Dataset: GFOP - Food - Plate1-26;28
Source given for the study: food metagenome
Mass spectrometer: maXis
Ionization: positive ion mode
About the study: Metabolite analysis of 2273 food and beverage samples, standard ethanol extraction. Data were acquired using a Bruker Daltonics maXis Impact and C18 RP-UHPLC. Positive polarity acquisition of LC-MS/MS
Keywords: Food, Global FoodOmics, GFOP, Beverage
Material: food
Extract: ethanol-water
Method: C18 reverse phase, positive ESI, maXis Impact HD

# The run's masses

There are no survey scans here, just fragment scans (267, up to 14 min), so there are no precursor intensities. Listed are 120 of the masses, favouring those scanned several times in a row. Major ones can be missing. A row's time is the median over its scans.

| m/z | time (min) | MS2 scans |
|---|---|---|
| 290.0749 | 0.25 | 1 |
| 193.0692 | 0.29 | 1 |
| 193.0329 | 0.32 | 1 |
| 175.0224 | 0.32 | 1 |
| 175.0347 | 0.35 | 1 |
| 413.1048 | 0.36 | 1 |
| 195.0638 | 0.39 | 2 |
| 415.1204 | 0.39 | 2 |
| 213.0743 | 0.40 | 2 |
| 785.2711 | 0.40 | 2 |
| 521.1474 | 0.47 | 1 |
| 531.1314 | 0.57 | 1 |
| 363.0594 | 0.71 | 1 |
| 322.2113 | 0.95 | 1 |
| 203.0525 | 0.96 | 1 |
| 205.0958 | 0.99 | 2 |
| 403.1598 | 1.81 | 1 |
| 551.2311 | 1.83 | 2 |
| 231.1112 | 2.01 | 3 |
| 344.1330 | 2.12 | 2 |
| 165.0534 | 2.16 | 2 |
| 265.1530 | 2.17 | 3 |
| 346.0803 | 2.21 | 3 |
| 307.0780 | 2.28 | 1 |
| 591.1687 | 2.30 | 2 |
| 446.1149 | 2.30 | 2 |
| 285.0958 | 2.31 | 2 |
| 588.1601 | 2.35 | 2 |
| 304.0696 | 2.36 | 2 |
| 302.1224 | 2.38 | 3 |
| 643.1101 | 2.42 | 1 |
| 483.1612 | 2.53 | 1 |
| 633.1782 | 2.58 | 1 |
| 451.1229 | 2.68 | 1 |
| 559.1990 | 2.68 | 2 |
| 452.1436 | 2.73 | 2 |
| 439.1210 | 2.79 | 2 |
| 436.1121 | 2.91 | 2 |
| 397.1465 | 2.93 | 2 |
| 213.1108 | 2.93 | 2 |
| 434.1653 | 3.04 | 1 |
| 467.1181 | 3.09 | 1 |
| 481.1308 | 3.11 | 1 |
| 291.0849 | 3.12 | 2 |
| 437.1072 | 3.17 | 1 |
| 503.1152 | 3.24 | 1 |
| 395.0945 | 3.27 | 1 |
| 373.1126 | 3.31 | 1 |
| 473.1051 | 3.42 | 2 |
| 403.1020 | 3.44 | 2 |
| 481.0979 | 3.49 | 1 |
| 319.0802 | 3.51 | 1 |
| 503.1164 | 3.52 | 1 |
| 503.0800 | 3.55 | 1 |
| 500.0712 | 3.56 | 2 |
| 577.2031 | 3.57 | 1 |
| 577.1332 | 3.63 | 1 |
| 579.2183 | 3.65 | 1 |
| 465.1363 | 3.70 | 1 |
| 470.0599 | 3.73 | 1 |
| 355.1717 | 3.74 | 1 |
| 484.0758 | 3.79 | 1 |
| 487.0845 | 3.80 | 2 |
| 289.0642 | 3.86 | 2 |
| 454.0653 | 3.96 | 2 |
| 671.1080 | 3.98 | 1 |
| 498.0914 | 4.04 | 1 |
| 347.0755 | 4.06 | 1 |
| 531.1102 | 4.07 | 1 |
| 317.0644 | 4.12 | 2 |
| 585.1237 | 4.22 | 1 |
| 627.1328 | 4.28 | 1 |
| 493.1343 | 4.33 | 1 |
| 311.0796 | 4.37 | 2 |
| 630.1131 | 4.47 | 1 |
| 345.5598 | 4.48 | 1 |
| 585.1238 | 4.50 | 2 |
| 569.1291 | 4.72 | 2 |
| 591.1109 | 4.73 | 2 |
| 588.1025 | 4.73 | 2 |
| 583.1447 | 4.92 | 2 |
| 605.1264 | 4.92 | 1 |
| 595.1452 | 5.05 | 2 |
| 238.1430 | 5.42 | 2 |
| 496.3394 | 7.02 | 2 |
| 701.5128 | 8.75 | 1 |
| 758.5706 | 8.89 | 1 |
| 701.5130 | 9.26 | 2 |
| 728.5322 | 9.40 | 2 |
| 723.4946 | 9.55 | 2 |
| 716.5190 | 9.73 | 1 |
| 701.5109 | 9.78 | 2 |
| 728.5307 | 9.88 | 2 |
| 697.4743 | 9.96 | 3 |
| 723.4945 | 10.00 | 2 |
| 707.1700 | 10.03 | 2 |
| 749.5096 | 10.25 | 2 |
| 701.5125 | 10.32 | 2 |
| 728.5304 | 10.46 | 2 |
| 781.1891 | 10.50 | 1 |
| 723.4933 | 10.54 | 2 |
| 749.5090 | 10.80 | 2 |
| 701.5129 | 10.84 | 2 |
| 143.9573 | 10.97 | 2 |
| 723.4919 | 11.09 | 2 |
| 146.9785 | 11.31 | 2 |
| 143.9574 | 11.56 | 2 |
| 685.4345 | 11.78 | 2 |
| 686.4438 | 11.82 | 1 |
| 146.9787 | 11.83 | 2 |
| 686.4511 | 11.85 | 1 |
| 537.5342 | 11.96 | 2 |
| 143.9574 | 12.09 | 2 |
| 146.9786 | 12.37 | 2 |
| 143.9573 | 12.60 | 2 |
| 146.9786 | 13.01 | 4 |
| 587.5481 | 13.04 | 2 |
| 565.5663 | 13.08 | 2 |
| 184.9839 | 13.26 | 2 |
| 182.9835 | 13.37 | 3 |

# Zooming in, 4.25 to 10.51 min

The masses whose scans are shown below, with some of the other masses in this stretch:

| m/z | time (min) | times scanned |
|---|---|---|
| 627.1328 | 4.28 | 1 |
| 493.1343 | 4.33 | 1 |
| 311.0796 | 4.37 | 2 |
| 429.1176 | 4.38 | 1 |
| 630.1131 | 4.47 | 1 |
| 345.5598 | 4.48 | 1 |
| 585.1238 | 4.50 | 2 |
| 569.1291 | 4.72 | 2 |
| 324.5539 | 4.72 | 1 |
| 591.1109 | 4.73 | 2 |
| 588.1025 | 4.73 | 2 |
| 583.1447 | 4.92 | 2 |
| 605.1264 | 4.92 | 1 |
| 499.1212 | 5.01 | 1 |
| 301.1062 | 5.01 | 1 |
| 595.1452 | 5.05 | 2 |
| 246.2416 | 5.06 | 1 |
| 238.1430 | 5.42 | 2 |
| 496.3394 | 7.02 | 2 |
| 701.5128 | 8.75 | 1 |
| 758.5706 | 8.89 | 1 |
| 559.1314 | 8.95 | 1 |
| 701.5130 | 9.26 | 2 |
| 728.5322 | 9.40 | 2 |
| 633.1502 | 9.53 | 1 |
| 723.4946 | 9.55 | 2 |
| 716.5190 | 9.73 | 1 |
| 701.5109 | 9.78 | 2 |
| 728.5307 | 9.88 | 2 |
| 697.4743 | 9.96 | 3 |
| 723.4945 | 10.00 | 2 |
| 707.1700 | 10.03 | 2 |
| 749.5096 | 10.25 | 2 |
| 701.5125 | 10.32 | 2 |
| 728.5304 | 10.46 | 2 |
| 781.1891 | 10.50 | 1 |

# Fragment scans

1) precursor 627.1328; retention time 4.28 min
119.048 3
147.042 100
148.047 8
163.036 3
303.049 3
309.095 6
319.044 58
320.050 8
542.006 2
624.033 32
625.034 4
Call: Ion C30H27O15+, likely [M+H]+ of C30H26O15; structure open. (p = 0.98).
Peak formulas, by exact mass: 147.042 C9H7O2+; 309.095 C15H17O7+; 319.044 C15H11O8+
Ranked candidates for C30H26O15 [M+H]+: O=C(C=Cc1ccc(O)cc1)OCC1OC(Oc2cc3oc(-c4ccc(O)c(O)c4)c(O)c(=O)c3c(O)c2O)C(O)C(O)C1O: 0.06; O=C(C=Cc1ccc(O)cc1)OCC1OC(Oc2cc(-c3oc4cc(O)cc(O)c4c(=O)c3O)cc(O)c2O)C(O)C(O)C1O: 0.04; not listed: 0.90

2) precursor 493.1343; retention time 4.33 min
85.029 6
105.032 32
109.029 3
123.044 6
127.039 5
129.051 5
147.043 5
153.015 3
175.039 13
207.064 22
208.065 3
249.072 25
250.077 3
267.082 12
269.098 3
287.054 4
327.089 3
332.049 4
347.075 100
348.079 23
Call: Tentative composition C23H25O12+. This scan alone may not settle the call. (p = 0.63).
Peak formulas, by exact mass: 85.029 C4H5O2+; 105.032 C7H5O+; 123.044 C7H7O2+; 127.039 C6H7O3+; 147.043 C9H7O2+; 175.039 C10H7O3+; 207.064 C11H11O4+; 249.072 C13H13O5+; 267.082 C13H15O6+; 287.054 C15H11O6+; 347.075 C17H15O8+ loss of C6H10O4

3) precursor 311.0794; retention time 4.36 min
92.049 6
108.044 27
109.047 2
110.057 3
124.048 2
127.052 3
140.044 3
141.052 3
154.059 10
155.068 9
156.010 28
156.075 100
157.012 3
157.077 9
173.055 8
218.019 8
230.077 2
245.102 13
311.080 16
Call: [M+H]+ of C12H14N4O4S, probably Sulfadimethoxine, COc1cc(NS(=O)(=O)c2ccc(N)cc2)nc(OC)n1. (p = 0.78). Class: Benzene and substituted derivatives.
Peak formulas, by exact mass: 92.049 C6H6N+ (*c1ccc(N)cc1); 108.044 C6H6NO+; 154.059 C6H8N3O2+ (*Nc1cc(OC)nc(OC)n1); 155.068 C8H11O3+ loss of C4H4N4OS; 156.010 C6H6NO2S+ (*S(=O)(=O)c1ccc(N)cc1); 156.075 C6H10N3O2+ (*Nc1cc(OC)nc(OC)n1); 173.055 C6H9N2O4+ loss of C6H6N2S; 245.102 C12H13N4O2+ loss of H2O2S; 311.080 C12H15N4O4S+ (precursor)
Ranked candidates for C12H14N4O4S [M+H]+: Sulfadimethoxine, COc1cc(NS(=O)(=O)c2ccc(N)cc2)nc(OC)n1: 0.78; sulphamoprine, COc1cc(OC)nc(NS(=O)(=O)c2ccc(N)cc2)n1: 0.09; Sulfadoxine, COc1ncnc(NS(=O)(=O)c2ccc(N)cc2)c1OC: 0.05; not listed: 0.08

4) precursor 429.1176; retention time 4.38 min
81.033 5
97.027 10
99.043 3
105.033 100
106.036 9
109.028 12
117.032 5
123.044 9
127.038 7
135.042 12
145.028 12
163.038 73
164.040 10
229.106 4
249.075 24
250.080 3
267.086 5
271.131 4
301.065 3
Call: Tentative composition C22H21O9+. (p = 0.54).
Peak formulas, by exact mass: 81.033 C5H5O+; 97.027 C5H5O2+; 105.033 C7H5O+; 109.028 C6H5O2+; 117.032 C8H5O+; 123.044 C7H7O2+; 127.038 C6H7O3+; 135.042 C8H7O2+; 145.028 C9H5O2+; 163.038 C9H7O3+; 249.075 C13H13O5+ loss of C9H8O4; 267.086 C13H15O6+ loss of C9H6O3

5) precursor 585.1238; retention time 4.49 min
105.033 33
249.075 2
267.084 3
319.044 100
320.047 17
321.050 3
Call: Ion C28H25O14+, likely [M+H]+ of C28H24O14; structure open. (p = 0.95). Class: Flavonoids.
Peak formulas, by exact mass: 105.033 C7H5O+; 319.044 C15H11O8+

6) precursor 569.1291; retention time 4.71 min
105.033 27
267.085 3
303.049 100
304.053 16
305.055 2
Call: Composition C28H25O13+; not identified further. (p = 1.00). Class: Flavonoids.
Peak formulas, by exact mass: 105.033 C7H5O+; 303.049 C15H11O7+

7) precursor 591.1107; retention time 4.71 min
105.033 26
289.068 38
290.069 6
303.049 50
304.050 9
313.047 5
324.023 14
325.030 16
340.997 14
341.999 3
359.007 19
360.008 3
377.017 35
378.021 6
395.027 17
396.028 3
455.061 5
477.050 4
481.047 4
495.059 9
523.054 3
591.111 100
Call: Ion C28H24NaO13+, likely [M+Na]+ of C28H24O13; structure open. (p = 0.95). Class: Flavonoids.
Peak formulas, by exact mass: 105.033 C7H5O+; 303.049 C15H11O7+; 455.061 C22H15O11+ loss of C6H9NaO2; 591.111 C28H24NaO13+ (precursor)
Ranked candidates for C28H24O13 [M+Na]+: O=C(OCC1OC(Oc2c(-c3ccc(O)c(O)c3)oc3cc(O)cc(O)c3c2=O)C(O)C(O)C1O)c1ccccc1: 0.48; O=C(c1ccccc1)C(O)C1OC(Oc2c(-c3ccc(O)c(O)c3)oc3cc(O)cc(O)c3c2=O)C(O)C(O)C1O: 0.04; not listed: 0.48

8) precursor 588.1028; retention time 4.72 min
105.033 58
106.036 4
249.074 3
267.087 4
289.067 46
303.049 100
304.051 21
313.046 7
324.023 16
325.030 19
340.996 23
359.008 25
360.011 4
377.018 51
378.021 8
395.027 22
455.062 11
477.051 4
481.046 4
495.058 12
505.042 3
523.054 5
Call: Formula candidates: C18H27N3O17P+, score 0.10.

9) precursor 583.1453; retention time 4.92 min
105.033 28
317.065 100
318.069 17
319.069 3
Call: Ion C29H27O13+, likely [M+H]+ of C29H26O13; structure open. (p = 0.98). Class: Flavonoids.
Peak formulas, by exact mass: 105.033 C7H5O+; 317.065 C16H13O7+
Ranked candidates for C29H26O13 [M+H]+: COc1cc(-c2oc3cc(O)cc(O)c3c(=O)c2OC2OC(COC(=O)c3ccccc3)C(O)C(O)C2O)ccc1O (in silico): 0.07; COc1cc(O)c2c(=O)c(OC3OC(COC(=O)c4ccccc4)C(O)C(O)C3O)c(-c3ccc(O)c(O)c3)oc2c1 (in silico): 0.06; not listed: 0.87

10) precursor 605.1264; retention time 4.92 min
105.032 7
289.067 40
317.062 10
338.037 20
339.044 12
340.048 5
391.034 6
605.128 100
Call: Comes out with scan 9, and together they fit one molecule, C29H26O13, as [M+H]+ there and [M+Na]+ here. The ion is then C29H26NaO13+.

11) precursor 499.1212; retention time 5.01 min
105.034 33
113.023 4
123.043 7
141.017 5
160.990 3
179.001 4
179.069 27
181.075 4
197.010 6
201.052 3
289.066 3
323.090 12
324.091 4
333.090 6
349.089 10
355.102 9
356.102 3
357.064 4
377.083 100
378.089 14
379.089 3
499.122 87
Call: Ion C23H24NaO11+, likely [M+Na]+ of C23H24O11; structure open. (p = 0.95).
Peak formulas, by exact mass: 105.034 C7H5O+; 123.043 C7H7O2+; 141.017 C6H5O4+; 179.069 C10H11O3+; 333.090 C15H18NaO7+ loss of C8H6O4; 355.102 C16H19O9+ loss of C7H5NaO2; 499.122 C23H24NaO11+ (precursor)
Ranked candidates for C23H24O11 [M+Na]+: O=C(OCC(COC1OC(C(=O)O)C(O)C(O)C1O)OC(=O)c1ccccc1)c1ccccc1 (in silico): 0.09; O=C(OCC(COC(=O)c1ccccc1)OC1OC(C(=O)O)C(O)C(O)C1O)c1ccccc1 (in silico): 0.07; not listed: 0.84

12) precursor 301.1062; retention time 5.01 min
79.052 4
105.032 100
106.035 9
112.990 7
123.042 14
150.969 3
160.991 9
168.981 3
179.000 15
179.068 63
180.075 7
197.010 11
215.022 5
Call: Ion C17H17O5+, likely [M+H]+ of C17H16O5; structure open. (p = 0.75).
Peak formulas, by exact mass: 105.032 C7H5O+ loss of C10H12O4; 123.042 C7H7O2+ loss of C10H10O3; 179.068 C10H11O3+ loss of C7H6O2

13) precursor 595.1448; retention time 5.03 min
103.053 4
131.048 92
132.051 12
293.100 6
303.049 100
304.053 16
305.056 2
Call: Tentatively O=C(C=Cc1ccccc1)OCC1OC(Oc2c(-c3ccc(O)c(O)c3)oc3cc(O)cc(O)c3c2=O)C(O)C(O)C1O or a related isomer (C30H26O13, [M+H]+). (p = 0.68). Class: Flavonoids.
Peak formulas, by exact mass: 103.053 C8H7+; 131.048 C9H7O+; 293.100 C15H17O6+; 303.049 C15H11O7+

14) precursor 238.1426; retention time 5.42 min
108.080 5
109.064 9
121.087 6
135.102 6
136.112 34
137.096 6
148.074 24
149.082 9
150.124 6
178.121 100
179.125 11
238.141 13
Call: Ion C13H20NO3+, likely [M+H]+ of C13H19NO3; structure open. (p = 0.85).
Peak formulas, by exact mass: 108.080 C7H10N+ loss of C6H10O3; 109.064 C7H9O+ loss of C6H11NO2; 135.102 C6H15O3+ loss of C7H5N; 136.112 C9H14N+ loss of C4H6O3; 137.096 C9H13O+ loss of C4H7NO2; 148.074 C9H10NO+ loss of C4H10O2; 178.121 C11H16NO+ loss of C2H4O2; 238.141 C13H20NO3+ (precursor)

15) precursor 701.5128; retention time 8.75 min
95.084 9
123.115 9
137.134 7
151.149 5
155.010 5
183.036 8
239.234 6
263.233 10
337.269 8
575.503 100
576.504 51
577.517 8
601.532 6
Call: Tentatively 1-palmitoyl-2-linoleoyl-glycero-3-phosphoethanol, CCCCCC=CCC=CCCCCCCCC(=O)OC(COC(=O)CCCCCCCCCCCCCCC)COP(=O)(O)OCC or a related isomer (C39H73O8P, [M+H]+). (p = 0.54). Class: Glycerophospholipids.
Peak formulas, by exact mass: 95.084 C7H11+; 123.115 C9H15+; 239.234 C16H31O+; 263.233 C18H31O+; 337.269 C21H37O3+; 575.503 C37H67O4+ loss of C2H7O4P; 577.517 C37H69O4+ loss of C2H5O4P

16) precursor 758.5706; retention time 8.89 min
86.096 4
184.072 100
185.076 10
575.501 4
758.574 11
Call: Ion C42H81NO8P+, likely [M+H]+ of C42H80NO8P; structure open. (p = 0.94).
Peak formulas, by exact mass: 184.072 C5H15NO4P+; 575.501 C37H67O4+ loss of C5H14NO4P

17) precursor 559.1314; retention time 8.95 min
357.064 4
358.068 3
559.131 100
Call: Reads as siloxane background ion. This scan alone may not settle the call. (p = 0.93)

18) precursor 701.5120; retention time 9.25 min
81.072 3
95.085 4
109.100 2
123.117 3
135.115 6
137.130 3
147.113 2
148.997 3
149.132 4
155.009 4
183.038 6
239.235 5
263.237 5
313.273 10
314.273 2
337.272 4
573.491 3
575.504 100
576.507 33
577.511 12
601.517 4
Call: Tentatively 1-palmitoyl-2-linoleoyl-glycero-3-phosphoethanol, CCCCCC=CCC=CCCCCCCCC(=O)OC(COC(=O)CCCCCCCCCCCCCCC)COP(=O)(O)OCC or a related isomer (C39H73O8P, [M+H]+). (p = 0.56). Class: Glycerophospholipids.
Peak formulas, by exact mass: 135.115 C10H15+; 239.235 C16H31O+; 263.237 C18H31O+; 313.273 C19H37O3+; 575.504 C37H67O4+ loss of C2H7O4P; 601.517 C39H69O4+

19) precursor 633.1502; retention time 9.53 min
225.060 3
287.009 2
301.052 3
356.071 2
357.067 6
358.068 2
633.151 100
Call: Reads as siloxane background ion. This scan alone may not settle the call. (p = 0.93)

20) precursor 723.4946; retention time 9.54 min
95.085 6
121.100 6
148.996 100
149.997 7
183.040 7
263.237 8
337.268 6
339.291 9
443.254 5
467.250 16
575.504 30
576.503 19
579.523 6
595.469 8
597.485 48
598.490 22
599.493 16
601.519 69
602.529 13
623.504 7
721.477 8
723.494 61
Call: Tentatively 1-palmitoyl-2-linoleoyl-glycero-3-phosphoethanol, CCCCCC=CCC=CCCCCCCCC(=O)OC(COC(=O)CCCCCCCCCCCCCCC)COP(=O)(O)OCC or a related isomer (C39H73O8P, [M+Na]+). Another ion of the same compound would help confirm this. (p = 0.54).
Peak formulas, by exact mass: 95.085 C7H11+; 121.100 C9H13+; 148.996 C2H7NaO4P+; 263.237 C18H31O+; 467.250 C23H41NaO6P+; 575.504 C37H67O4+ loss of C2H6NaO4P; 723.494 C39H73NaO8P+ (precursor)

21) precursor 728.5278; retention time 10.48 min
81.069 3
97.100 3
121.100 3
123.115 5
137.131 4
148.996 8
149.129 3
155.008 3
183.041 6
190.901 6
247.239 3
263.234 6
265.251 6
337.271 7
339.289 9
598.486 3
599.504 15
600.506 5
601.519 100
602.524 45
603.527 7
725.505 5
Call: Formula candidates: C40H74NO10+, score 0.22.

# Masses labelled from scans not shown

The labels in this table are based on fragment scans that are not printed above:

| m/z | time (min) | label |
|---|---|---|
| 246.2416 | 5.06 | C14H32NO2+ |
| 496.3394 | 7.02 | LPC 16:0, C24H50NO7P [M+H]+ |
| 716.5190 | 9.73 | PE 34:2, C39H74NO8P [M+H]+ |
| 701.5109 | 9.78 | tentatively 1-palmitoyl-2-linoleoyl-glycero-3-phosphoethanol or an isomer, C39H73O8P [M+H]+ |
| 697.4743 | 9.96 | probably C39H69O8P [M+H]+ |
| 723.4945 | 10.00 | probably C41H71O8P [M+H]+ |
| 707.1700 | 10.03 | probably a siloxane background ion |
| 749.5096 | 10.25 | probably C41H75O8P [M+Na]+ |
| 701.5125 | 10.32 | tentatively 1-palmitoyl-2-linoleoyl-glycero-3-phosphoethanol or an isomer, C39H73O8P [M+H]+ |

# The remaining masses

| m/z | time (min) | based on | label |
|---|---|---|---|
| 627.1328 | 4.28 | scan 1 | probably C30H26O15 [M+H]+ |
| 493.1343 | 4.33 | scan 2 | tentatively C23H25O12+ |
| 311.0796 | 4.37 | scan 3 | likely Sulfadimethoxine, C12H14N4O4S [M+H]+, often an added standard |
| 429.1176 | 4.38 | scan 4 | tentatively C22H21O9+ |
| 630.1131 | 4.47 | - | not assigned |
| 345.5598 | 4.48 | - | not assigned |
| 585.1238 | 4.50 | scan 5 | probably C28H24O14 [M+H]+ |
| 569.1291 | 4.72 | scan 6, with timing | probably [M+H]+ of the molecule that gives 591.1109 (C28H24O13) |
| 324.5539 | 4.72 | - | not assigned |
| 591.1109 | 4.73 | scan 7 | probably C28H24O13 [M+Na]+ |
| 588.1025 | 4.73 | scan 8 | not assigned |
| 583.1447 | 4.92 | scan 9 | probably C29H26O13 [M+H]+ |
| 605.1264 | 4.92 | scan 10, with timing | probably [M+Na]+ of the molecule that gives 583.1447 (C29H26O13) |
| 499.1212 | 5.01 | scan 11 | probably C23H24O11 [M+Na]+ |
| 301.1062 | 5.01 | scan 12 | probably C17H16O5 [M+H]+ |
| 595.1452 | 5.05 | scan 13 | tentatively O=C(C=Cc1ccccc1)OCC1OC(Oc2c(-c3ccc(O)c(O)c3)oc3cc(O)cc(O)c3c2=O)C(O)C(O)C1O or an isomer, C30H26O13 [M+H]+ |
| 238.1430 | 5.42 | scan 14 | probably C13H19NO3 [M+H]+ |
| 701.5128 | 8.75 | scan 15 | tentatively 1-palmitoyl-2-linoleoyl-glycero-3-phosphoethanol or an isomer, C39H73O8P [M+H]+ |
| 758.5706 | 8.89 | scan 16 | probably C42H80NO8P [M+H]+ |
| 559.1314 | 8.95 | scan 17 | probably a siloxane background ion |
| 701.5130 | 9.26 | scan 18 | tentatively 1-palmitoyl-2-linoleoyl-glycero-3-phosphoethanol or an isomer, C39H73O8P [M+H]+ |
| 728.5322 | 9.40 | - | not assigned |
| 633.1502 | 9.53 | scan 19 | probably a siloxane background ion |
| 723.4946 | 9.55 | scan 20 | tentatively 1-palmitoyl-2-linoleoyl-glycero-3-phosphoethanol or an isomer, C39H73O8P [M+Na]+ |
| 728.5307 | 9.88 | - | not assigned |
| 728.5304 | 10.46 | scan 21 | not assigned |
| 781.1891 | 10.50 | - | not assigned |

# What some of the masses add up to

- At 4.73 min, 2 masses probably come from one molecule, C28H24O13: 591.1109 [M+Na]+ and 569.1291 [M+H]+.
- At 4.92 min, 2 masses probably come from one molecule, C29H26O13: 583.1447 [M+H]+ and 605.1264 [M+Na]+.